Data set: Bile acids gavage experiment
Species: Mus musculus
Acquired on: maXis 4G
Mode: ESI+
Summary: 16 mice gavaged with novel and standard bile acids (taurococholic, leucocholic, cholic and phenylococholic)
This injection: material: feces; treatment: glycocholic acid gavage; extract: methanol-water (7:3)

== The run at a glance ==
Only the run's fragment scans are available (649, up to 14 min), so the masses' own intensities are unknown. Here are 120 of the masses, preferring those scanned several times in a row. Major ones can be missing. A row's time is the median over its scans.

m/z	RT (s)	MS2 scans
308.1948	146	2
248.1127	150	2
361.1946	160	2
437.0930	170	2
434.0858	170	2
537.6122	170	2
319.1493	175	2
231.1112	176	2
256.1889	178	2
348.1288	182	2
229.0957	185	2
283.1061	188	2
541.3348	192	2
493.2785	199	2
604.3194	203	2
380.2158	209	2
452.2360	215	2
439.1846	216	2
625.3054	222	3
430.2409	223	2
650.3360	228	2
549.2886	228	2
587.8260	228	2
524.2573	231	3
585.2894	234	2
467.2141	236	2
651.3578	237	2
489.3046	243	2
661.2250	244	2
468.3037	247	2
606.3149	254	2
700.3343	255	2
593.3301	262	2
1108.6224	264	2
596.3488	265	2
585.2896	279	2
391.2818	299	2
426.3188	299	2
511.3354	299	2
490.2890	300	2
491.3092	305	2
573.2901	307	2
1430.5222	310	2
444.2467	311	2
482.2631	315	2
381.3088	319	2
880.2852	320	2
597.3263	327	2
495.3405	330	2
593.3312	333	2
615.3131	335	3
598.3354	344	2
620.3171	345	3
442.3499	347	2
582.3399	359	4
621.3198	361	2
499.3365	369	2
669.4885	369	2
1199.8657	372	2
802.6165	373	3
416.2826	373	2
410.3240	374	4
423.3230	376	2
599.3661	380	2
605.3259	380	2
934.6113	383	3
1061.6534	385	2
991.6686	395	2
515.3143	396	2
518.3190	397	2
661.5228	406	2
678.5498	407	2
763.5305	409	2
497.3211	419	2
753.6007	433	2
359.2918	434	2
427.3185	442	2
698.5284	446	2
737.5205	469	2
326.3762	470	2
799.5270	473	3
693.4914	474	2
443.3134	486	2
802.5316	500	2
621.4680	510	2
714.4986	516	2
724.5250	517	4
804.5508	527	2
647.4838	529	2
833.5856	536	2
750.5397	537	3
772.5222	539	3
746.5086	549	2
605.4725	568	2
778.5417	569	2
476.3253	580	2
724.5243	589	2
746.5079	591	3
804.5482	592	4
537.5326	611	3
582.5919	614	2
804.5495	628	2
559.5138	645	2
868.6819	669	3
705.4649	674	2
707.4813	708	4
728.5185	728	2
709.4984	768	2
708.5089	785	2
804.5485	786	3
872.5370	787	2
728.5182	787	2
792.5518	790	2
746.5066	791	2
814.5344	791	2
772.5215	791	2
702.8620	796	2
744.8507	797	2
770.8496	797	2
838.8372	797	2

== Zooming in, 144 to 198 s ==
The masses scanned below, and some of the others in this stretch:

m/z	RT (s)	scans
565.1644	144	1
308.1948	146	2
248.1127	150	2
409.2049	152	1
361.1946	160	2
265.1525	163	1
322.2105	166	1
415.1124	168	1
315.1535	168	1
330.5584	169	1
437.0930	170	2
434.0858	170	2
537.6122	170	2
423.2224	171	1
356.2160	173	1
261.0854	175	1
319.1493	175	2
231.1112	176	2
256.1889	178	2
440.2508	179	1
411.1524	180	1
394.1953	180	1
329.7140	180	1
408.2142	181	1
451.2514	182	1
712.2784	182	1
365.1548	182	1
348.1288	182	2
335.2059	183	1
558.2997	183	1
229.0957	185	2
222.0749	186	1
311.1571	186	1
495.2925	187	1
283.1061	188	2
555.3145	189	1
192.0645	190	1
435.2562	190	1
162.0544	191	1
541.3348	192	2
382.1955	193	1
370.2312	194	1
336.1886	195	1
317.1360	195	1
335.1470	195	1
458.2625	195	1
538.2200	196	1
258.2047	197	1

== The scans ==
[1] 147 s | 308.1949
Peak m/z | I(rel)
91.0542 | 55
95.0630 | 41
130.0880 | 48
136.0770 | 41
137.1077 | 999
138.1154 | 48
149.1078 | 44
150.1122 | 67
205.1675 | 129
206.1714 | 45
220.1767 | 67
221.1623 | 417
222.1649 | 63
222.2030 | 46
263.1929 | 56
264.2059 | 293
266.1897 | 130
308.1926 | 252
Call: Likely formula C16H25N3O3 ([M+H]+, ion C16H26N3O3+). This scan alone may not settle the call. (p = 0.75).
Peaks:
- 91.0542 C7H7+
- 136.0770 C8H10NO+
- 137.1077 C8H13N2+
- 149.1078 C9H13N2+
- 150.1122 C6H16NO3+
- 264.2059 C15H26N3O+

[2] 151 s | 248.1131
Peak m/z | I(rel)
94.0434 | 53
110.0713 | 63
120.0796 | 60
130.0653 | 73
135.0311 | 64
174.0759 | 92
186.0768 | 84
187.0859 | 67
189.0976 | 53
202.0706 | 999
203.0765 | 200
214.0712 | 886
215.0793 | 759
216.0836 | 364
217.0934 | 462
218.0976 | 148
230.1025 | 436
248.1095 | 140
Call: Tentative composition C11H14N5O2+. (p = 0.57).
Peaks:
- 110.0713 C5H8N3+
- 120.0796 C8H10N+
- 130.0653 C9H8N+
- 174.0759 C8H8N5+
- 186.0768 C9H8N5+
- 202.0706 C9H8N5O+
- 214.0712 C10H8N5O+
- 230.1025 C11H12N5O+
Chance of each structure for C11H13N5O2 [M+H]+:
- 0.15 CC(CO)c1cn2c3nc[nH]c3c(=O)n(C)c2n1 (in silico)
- 0.85 not listed

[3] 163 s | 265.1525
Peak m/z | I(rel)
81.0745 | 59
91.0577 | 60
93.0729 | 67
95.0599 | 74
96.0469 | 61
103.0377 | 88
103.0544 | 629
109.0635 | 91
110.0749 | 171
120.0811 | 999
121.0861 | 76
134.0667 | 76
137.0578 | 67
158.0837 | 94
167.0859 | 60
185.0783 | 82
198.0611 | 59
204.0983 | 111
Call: Tentatively Phenylalanylvaline, CC(C)C(NC(=O)C(N)Cc1ccccc1)C(=O)O or a related isomer (C14H20N2O3, [M+H]+). (p = 0.60). Class: Carboxylic acids and derivatives.
Peaks:
- 95.0599 C5H7N2+
- 103.0377 C4H7O3+
- 103.0544 C8H7+
- 109.0635 C7H9O+
- 120.0811 C8H10N+
- 167.0859 C13H11+

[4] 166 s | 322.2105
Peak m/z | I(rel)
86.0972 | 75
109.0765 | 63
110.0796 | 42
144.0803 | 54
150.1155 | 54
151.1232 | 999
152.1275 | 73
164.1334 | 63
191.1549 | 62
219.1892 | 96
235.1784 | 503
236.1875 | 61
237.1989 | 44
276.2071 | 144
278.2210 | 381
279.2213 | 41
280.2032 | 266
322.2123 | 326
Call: Mass differences fit C2H2O to 280.2032, CO2 to 278.2210, CH2O2 to 276.2071. Tentative formulas, best first: C17H28N3O3+ 0.85. If right, neutral C17H27N3O3, [M+H]+. Assuming C17H28N3O3+: assigned ions: 278.2210 C16H28N3O+, 276.2071 C16H26N3O+, 235.1784 C14H23N2O+, 191.1549 C12H19N2+, 151.1232 C9H15N2+, 144.0803 C10H10N+, 109.0765 C6H9N2+, 86.0972 C5H12N+. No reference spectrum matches.

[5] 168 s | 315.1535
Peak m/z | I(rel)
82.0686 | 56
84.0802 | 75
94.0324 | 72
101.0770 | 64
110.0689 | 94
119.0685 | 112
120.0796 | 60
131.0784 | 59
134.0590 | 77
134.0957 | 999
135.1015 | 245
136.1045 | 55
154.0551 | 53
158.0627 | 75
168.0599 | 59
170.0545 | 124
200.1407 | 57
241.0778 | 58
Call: Small ions: 84.0802 C5H10N+. No formula scored well. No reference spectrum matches.

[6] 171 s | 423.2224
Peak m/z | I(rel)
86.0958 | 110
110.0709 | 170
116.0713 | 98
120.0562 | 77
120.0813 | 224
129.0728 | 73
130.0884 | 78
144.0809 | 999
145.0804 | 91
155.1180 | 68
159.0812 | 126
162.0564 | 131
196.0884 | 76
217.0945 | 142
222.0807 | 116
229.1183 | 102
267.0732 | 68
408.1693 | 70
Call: Small ions: 144.0809 C10H10N+, 120.0813 C8H10N+, 116.0713 C5H10NO2+, 86.0958 C5H12N+. Commonly read as 120.0813 (phenylalanine immonium), though other structures fit. No formula scored well. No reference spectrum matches.

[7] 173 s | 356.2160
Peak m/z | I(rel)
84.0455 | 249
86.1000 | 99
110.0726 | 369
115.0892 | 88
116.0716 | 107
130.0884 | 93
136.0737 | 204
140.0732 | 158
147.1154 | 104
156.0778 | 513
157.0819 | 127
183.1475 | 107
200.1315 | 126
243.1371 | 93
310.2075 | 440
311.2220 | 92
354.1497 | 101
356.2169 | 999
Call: Tentative composition C17H30N3O5+. This scan alone may not settle the call. (p = 0.79).
Peaks:
- 84.0455 C4H6NO+
- 116.0716 C5H10NO2+
- 147.1154 C11H15+
- 183.1475 C10H19N2O+
- 243.1371 C16H19O2+
- 356.2169 precursor
Chance of each structure for C17H29N3O5 [M+H]+:
- 0.08 N(alpha)-acetyl-N(tele)-(1,4-dihydroxynonan-3-yl)-histidine, CCCCCC(O)C(CCO)n1cnc(CC(NC(C)=O)C(=O)O)c1
- 0.04 COC(CCCCCCCC(=O)NC(Cc1cnc[nH]1)C(=O)O)OC (in silico)
- 0.88 not listed

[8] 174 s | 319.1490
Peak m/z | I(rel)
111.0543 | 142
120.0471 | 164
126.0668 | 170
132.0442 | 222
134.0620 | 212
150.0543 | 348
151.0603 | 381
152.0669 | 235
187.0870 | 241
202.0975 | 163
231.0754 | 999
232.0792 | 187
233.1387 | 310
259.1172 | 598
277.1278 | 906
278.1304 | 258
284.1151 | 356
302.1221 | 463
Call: Likely formula C14H18N6O3 ([M+H]+, ion C14H19N6O3+). This scan alone may not settle the call. (p = 0.72).
Peaks:
- 111.0543 C5H7N2O+
- 126.0668 C5H8N3O+
- 132.0442 C8H6NO+
- 150.0543 C8H8NO2+
- 151.0603 C6H7N4O+
- 187.0870 C11H11N2O+
- 202.0975 C11H12N3O+
- 231.0754 C12H11N2O3+
- 233.1387 C12H17N4O+
- 259.1172 C13H15N4O2+
- 277.1278 C13H17N4O3+
- 284.1151 C14H14N5O2+
- 302.1221 C14H16N5O3+

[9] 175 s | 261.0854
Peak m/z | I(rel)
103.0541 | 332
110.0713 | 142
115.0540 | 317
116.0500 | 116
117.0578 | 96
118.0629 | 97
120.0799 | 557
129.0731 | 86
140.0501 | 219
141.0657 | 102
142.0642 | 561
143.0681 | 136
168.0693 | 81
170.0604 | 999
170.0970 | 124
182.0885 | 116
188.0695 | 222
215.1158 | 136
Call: Tentative composition C13H13N2O4+. (p = 0.53).
Peaks:
- 103.0541 C8H7+
- 115.0540 C9H7+
- 116.0500 C8H6N+
- 120.0799 C8H10N+
- 140.0501 C10H6N+
- 141.0657 C6H9N2O2+
- 142.0642 C10H8N+
- 170.0604 C11H8NO+
- 170.0970 C12H12N+
- 188.0695 C11H10NO2+
Chance of each structure for C13H12N2O4 [M+H]+:
- 0.22 O=C(O)C1Cc2c([nH]c3ccccc23)C(C(=O)O)N1
- 0.78 not listed

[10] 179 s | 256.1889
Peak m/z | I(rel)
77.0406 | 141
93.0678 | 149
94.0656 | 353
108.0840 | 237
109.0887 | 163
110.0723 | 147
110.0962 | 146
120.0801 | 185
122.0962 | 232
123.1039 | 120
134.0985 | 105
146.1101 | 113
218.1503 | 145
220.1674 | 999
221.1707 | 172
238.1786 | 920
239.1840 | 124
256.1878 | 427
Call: Likely formula C14H25NO3 ([M+H]+, ion C14H26NO3+). (p = 0.87).
Peaks:
- 94.0656 C6H8N+
- 110.0962 C7H12N+
- 120.0801 C8H10N+
- 122.0962 C8H12N+
- 220.1674 C14H22NO+
- 238.1786 C14H24NO2+
- 256.1878 precursor

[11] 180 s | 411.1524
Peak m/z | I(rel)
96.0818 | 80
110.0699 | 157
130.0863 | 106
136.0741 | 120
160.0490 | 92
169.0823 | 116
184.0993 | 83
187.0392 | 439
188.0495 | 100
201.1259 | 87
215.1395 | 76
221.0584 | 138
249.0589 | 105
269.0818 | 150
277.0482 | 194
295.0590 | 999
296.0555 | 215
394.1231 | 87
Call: Tentative formulas, best first: C22H23N2O6+ 0.83. If right, neutral C22H22N2O6, [M+H]+. Assuming C22H23N2O6+: peaks explained: 296.0555 C16H10NO5+, 295.0590 C17H11O5+, 277.0482 C17H9O4+, 269.0818 C16H13O4+, 221.0584 C15H9O2+, 201.1259 C14H17O+, 187.0392 C11H7O3+, 169.0823 C4H13N2O5+, 136.0741 C8H10NO+, 130.0863 C6H12NO2+, 96.0818 C6H10N+. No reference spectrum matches.

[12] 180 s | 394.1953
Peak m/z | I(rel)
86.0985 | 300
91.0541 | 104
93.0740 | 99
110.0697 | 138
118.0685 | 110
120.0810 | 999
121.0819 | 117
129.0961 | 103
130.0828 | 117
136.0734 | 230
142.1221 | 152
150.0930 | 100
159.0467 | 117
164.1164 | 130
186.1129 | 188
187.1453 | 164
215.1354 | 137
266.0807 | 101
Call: Small ions: 120.0810 C8H10N+, 91.0541 C7H7+. Commonly read as 120.0810 (phenylalanine immonium), though other structures fit. No formula scored well. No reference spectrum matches.

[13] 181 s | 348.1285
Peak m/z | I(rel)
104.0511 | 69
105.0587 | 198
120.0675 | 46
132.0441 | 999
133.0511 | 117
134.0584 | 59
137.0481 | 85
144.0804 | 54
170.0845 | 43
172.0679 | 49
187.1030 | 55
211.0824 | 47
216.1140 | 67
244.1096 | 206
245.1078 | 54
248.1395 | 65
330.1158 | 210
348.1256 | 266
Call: Tentative composition C15H18N5O5+. This ion alone may not settle the call. (p = 0.73).
Peaks:
- 132.0441 C8H6NO+
- 133.0511 C6H5N4+
- 144.0804 C10H10N+
- 211.0824 C8H11N4O3+
- 216.1140 C12H14N3O+
- 244.1096 C13H14N3O2+
- 248.1395 C13H18N3O2+

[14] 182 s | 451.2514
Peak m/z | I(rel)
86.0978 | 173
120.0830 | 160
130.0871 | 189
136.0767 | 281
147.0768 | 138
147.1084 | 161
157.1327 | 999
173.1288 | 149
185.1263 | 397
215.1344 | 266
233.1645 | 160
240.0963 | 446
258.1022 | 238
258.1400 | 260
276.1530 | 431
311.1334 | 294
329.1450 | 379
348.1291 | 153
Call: Small ions: 130.0871 C6H12NO2+, 86.0978 C5H12N+. Commonly read as 86.0978 (leucine or isoleucine immonium), though other structures fit. No formula scored well. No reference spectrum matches.

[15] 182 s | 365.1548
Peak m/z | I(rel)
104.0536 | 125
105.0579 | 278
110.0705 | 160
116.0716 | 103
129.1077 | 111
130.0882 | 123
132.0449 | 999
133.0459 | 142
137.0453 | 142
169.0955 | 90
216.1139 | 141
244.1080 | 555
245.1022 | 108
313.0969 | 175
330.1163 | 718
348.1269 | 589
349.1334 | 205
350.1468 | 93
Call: Small ions: 116.0716 C5H10NO2+. No formula scored well. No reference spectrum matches.

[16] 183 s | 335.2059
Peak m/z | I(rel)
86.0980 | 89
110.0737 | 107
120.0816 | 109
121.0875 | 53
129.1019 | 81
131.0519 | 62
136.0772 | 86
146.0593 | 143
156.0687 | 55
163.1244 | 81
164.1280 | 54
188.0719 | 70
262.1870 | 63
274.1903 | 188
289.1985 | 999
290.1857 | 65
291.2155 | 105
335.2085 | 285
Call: Mass differences fit CO2 to 291.2155. Small ions: 164.1280 C7H18NO3+, 120.0816 C8H10N+. No formula scored well. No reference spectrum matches.

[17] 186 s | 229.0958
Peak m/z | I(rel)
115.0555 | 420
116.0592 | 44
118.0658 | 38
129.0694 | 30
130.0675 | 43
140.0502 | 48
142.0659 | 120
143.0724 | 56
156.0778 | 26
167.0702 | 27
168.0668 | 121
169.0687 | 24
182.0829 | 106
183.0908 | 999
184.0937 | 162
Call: Likely formula C13H12N2O2 ([M+H]+, ion C13H13N2O2+). (p = 0.90).
Peaks:
- 115.0555 C9H7+
- 140.0502 C10H6N+
- 142.0659 C10H8N+
- 183.0908 C12H11N2+
Chance of each structure for C13H12N2O2 [M+H]+:
- 0.36 CC1=NC(C(=O)O)Cc2c1[nH]c1ccccc21
- 0.04 CC1=NCC(C(=O)O)c2c1[nH]c1ccccc21
- 0.60 not listed

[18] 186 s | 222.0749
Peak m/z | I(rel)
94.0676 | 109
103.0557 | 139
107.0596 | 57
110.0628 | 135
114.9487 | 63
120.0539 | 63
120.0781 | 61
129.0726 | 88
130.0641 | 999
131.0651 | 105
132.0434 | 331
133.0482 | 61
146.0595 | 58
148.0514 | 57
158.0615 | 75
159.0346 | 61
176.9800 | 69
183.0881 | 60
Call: Tentative composition C11H12NO4+. (p = 0.61).
Peaks:
- 130.0641 C9H8N+
- 132.0434 C8H6NO+
- 146.0595 C9H8NO+

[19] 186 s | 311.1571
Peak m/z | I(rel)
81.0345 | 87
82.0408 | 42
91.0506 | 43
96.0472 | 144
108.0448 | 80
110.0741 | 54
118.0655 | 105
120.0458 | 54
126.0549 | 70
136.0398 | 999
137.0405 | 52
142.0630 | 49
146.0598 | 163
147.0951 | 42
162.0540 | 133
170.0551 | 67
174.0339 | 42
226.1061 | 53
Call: Small ions: 118.0655 C8H8N+, 81.0345 C5H5O+. No formula scored well. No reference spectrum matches.

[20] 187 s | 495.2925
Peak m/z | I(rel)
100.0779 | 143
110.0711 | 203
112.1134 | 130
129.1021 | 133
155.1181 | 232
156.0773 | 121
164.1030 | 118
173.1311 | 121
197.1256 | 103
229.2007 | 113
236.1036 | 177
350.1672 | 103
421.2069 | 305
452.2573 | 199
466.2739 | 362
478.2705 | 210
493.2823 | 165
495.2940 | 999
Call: Likely formula C28H38N4O4 ([M+H]+, ion C28H39N4O4+). This scan alone may not settle the call. (p = 0.88).
Peaks:
- 110.0711 C5H8N3+
- 112.1134 C7H14N+
- 129.1021 C6H13N2O+
- 155.1181 C8H15N2O+
- 156.0773 C6H10N3O2+
- 164.1030 C5H14N3O3+
- 173.1311 C13H17+
- 197.1256 C5H17N4O4+
- 229.2007 C11H25N4O+
- 236.1036 C11H14N3O3+
- 452.2573 C26H34N3O4+
- 466.2739 C27H36N3O4+
- 478.2705 C28H36N3O4+
- 495.2940 precursor
Chance of each structure for C28H38N4O4 [M+H]+:
- 0.11 O=C1CC2NCCCNCCCCN(CCCN1)C(=O)CCc1ccc(O)c(c1)Oc1ccc2cc1 (in silico)
- 0.03 O=C1CC2NCCCNCCCCN(CCCN1)C(=O)C(Cc1ccc(O)cc1)c1cc2ccc1O (in silico)
- 0.86 not listed

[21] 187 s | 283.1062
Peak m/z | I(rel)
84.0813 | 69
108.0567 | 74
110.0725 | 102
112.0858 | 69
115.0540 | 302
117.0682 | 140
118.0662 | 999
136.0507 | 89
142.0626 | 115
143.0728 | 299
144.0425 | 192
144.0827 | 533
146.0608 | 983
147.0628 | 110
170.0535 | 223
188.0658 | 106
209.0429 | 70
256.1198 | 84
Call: Likely formula C16H14N2O3 ([M+H]+, ion C16H15N2O3+). This scan alone may not settle the call. (p = 0.75).
Peaks:
- 115.0540 C9H7+
- 118.0662 C8H8N+
- 146.0608 C9H8NO+

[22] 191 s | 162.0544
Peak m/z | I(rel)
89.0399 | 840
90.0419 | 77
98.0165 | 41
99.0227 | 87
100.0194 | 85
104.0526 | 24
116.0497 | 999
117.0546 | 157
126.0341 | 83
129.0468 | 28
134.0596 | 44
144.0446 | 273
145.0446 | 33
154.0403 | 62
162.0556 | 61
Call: Likely formula C9H7NO2 ([M+H]+, ion C9H8NO2+). This scan alone may not settle the call. (p = 0.90).
Peaks:
- 89.0399 C7H5+
- 116.0497 C8H6N+
- 134.0596 C8H8NO+
- 144.0446 C9H6NO+
- 162.0556 precursor
Chance of each structure for C9H7NO2 [M+H]+:
- 0.23 2,8-Quinolinediol, O=c1ccc2cccc(O)c2[nH]1
- 0.05 quinoline-2,6-diol, Oc1ccc2nc(O)ccc2c1
- 0.03 5-hydroxy-1H-quinolin-2-one, O=c1ccc2c(O)cccc2[nH]1
- 0.69 not listed

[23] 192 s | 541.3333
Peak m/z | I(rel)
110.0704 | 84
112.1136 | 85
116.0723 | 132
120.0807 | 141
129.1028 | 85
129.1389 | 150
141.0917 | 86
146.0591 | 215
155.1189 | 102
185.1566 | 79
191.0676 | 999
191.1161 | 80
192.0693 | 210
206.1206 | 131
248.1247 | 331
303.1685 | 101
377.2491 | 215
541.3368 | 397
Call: Tentative composition C30H45N4O5+. This scan alone may not settle the call. (p = 0.65).
Peaks:
- 110.0704 C5H8N3+
- 120.0807 C8H10N+
- 129.1028 C6H13N2O+
- 129.1389 C7H17N2+
- 141.0917 C8H13O2+
- 146.0591 C9H8NO+
- 155.1189 C8H15N2O+
- 191.0676 C6H11N2O5+
- 191.1161 C11H15N2O+
- 248.1247 C9H18N3O5+
- 377.2491 C26H33O2+
- 541.3368 precursor

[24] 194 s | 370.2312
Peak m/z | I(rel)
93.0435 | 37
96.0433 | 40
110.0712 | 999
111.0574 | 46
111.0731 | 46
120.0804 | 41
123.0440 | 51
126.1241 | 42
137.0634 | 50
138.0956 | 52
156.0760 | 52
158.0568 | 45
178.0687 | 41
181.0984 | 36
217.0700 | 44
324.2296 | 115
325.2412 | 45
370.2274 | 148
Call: Tentative composition C18H32N3O5+. This scan alone may not settle the call. (p = 0.85).
Peaks:
- 110.0712 C5H8N3+
- 120.0804 C8H10N+
- 123.0440 C7H7O2+
- 156.0760 C6H10N3O2+
- 158.0568 C5H8N3O3+
- 324.2296 C17H30N3O3+

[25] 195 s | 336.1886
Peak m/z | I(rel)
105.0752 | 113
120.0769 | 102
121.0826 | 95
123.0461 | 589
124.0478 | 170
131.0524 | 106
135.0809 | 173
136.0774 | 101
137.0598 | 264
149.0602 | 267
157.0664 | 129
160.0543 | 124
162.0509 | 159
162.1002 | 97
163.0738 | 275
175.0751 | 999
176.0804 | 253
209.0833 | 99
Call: Ion formula C17H26N3O4+; adduct and structure open. This scan alone may not settle the call. (p = 0.90).
Peaks:
- 120.0769 C3H10N3O2+
- 135.0809 C9H11O+
- 137.0598 C8H9O2+
- 149.0602 C9H9O2+
- 162.0509 C4H8N3O4+
- 175.0751 C11H11O2+
Chance of each structure for C17H25N3O4 [M+H]+:
- 0.17 Gly-Leu-Phe, CC(C)CC(NC(=O)CN)C(=O)NC(Cc1ccccc1)C(=O)O
- 0.11 Leu-Gly-Phe, CC(C)CC(N)C(=O)NCC(=O)NC(Cc1ccccc1)C(=O)O
- 0.04 Phe-Gly-Leu, CC(C)CC(NC(=O)CNC(=O)C(N)Cc1ccccc1)C(=O)O
- 0.03 Phe-Gly-Ile, CCC(C)C(NC(=O)CNC(=O)C(N)Cc1ccccc1)C(=O)O
- 0.65 not listed

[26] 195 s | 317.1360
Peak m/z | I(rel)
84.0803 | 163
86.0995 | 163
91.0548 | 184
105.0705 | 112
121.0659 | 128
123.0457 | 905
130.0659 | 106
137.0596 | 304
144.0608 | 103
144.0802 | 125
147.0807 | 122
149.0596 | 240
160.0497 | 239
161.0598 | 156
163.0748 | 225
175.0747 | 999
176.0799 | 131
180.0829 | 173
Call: Small ions: 130.0659 C9H8N+, 105.0705 C8H9+, 91.0548 C7H7+, 84.0803 C5H10N+. Commonly read as 91.0548 (benzyl or tropylium), 84.0803 (lysine or pipecolate immonium), though other structures fit. No formula scored well. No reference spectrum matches.

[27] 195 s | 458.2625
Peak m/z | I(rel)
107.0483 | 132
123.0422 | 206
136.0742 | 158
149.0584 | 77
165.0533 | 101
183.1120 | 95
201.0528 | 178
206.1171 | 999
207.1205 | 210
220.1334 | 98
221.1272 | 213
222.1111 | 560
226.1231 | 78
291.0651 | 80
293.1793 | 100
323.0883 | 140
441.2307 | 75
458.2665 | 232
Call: Likely formula C25H35N3O5 ([M+H]+, ion C25H36N3O5+). (p = 0.88). Class: Phenols.
Peaks:
- 107.0483 C7H7O+
- 136.0742 C8H10NO+
- 183.1120 C9H15N2O2+
- 206.1171 C12H16NO2+
- 220.1334 C13H18NO2+
- 221.1272 C12H17N2O2+
- 222.1111 C12H16NO3+
- 226.1231 C15H16NO+
- 458.2665 precursor

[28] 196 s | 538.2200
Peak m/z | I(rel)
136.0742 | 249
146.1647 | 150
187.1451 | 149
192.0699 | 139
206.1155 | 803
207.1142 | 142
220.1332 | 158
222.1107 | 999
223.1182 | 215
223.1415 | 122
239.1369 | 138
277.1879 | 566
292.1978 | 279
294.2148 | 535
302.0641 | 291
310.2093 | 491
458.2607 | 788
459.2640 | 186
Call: Likely formula C25H35N3O8S ([M+H]+, ion C25H36N3O8S+). (p = 0.81).
Peaks:
- 136.0742 C8H10NO+
- 146.1647 C7H20N3+
- 187.1451 C9H19N2O2+
- 192.0699 C7H14NO3S+
- 220.1332 C13H18NO2+
- 222.1107 C12H16NO3+
- 223.1182 C9H19O6+
- 239.1369 C12H19N2O3+
- 458.2607 C25H36N3O5+

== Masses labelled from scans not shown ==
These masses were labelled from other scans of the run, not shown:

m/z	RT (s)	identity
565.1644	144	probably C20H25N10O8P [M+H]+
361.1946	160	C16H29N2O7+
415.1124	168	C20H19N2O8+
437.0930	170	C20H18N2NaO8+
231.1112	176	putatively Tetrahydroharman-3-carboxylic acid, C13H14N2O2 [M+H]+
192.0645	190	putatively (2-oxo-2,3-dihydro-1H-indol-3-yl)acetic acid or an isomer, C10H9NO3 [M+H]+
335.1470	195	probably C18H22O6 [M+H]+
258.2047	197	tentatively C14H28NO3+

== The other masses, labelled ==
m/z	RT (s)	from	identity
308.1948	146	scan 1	probably C16H25N3O3 [M+H]+
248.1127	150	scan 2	tentatively C11H14N5O2+
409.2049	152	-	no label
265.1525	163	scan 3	tentatively Phenylalanylvaline or an isomer, C14H20N2O3 [M+H]+
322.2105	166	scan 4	no label
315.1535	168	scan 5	no label
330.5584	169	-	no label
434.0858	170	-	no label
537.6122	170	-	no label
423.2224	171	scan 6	no label
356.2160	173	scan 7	tentatively C17H30N3O5+
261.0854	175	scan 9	tentatively C13H13N2O4+
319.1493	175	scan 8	probably C14H18N6O3 [M+H]+
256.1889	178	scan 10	probably C14H25NO3 [M+H]+
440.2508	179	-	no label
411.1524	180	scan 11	no label
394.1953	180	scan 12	no label
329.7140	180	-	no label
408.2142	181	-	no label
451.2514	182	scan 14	no label
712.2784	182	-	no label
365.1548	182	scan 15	no label
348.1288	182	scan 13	tentatively C15H18N5O5+
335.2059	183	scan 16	no label
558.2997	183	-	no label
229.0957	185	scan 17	probably C13H12N2O2 [M+H]+
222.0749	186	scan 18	tentatively C11H12NO4+
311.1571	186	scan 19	no label
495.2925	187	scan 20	probably C28H38N4O4 [M+H]+
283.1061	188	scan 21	probably C16H14N2O3 [M+H]+
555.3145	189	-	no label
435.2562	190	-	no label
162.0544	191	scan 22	probably C9H7NO2 [M+H]+
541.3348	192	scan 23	tentatively C30H45N4O5+
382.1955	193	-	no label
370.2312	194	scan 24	tentatively C18H32N3O5+
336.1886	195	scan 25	probably C17H26N3O4+
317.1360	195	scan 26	no label
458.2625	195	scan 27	probably C25H35N3O5 [M+H]+
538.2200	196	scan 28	probably C25H35N3O8S [M+H]+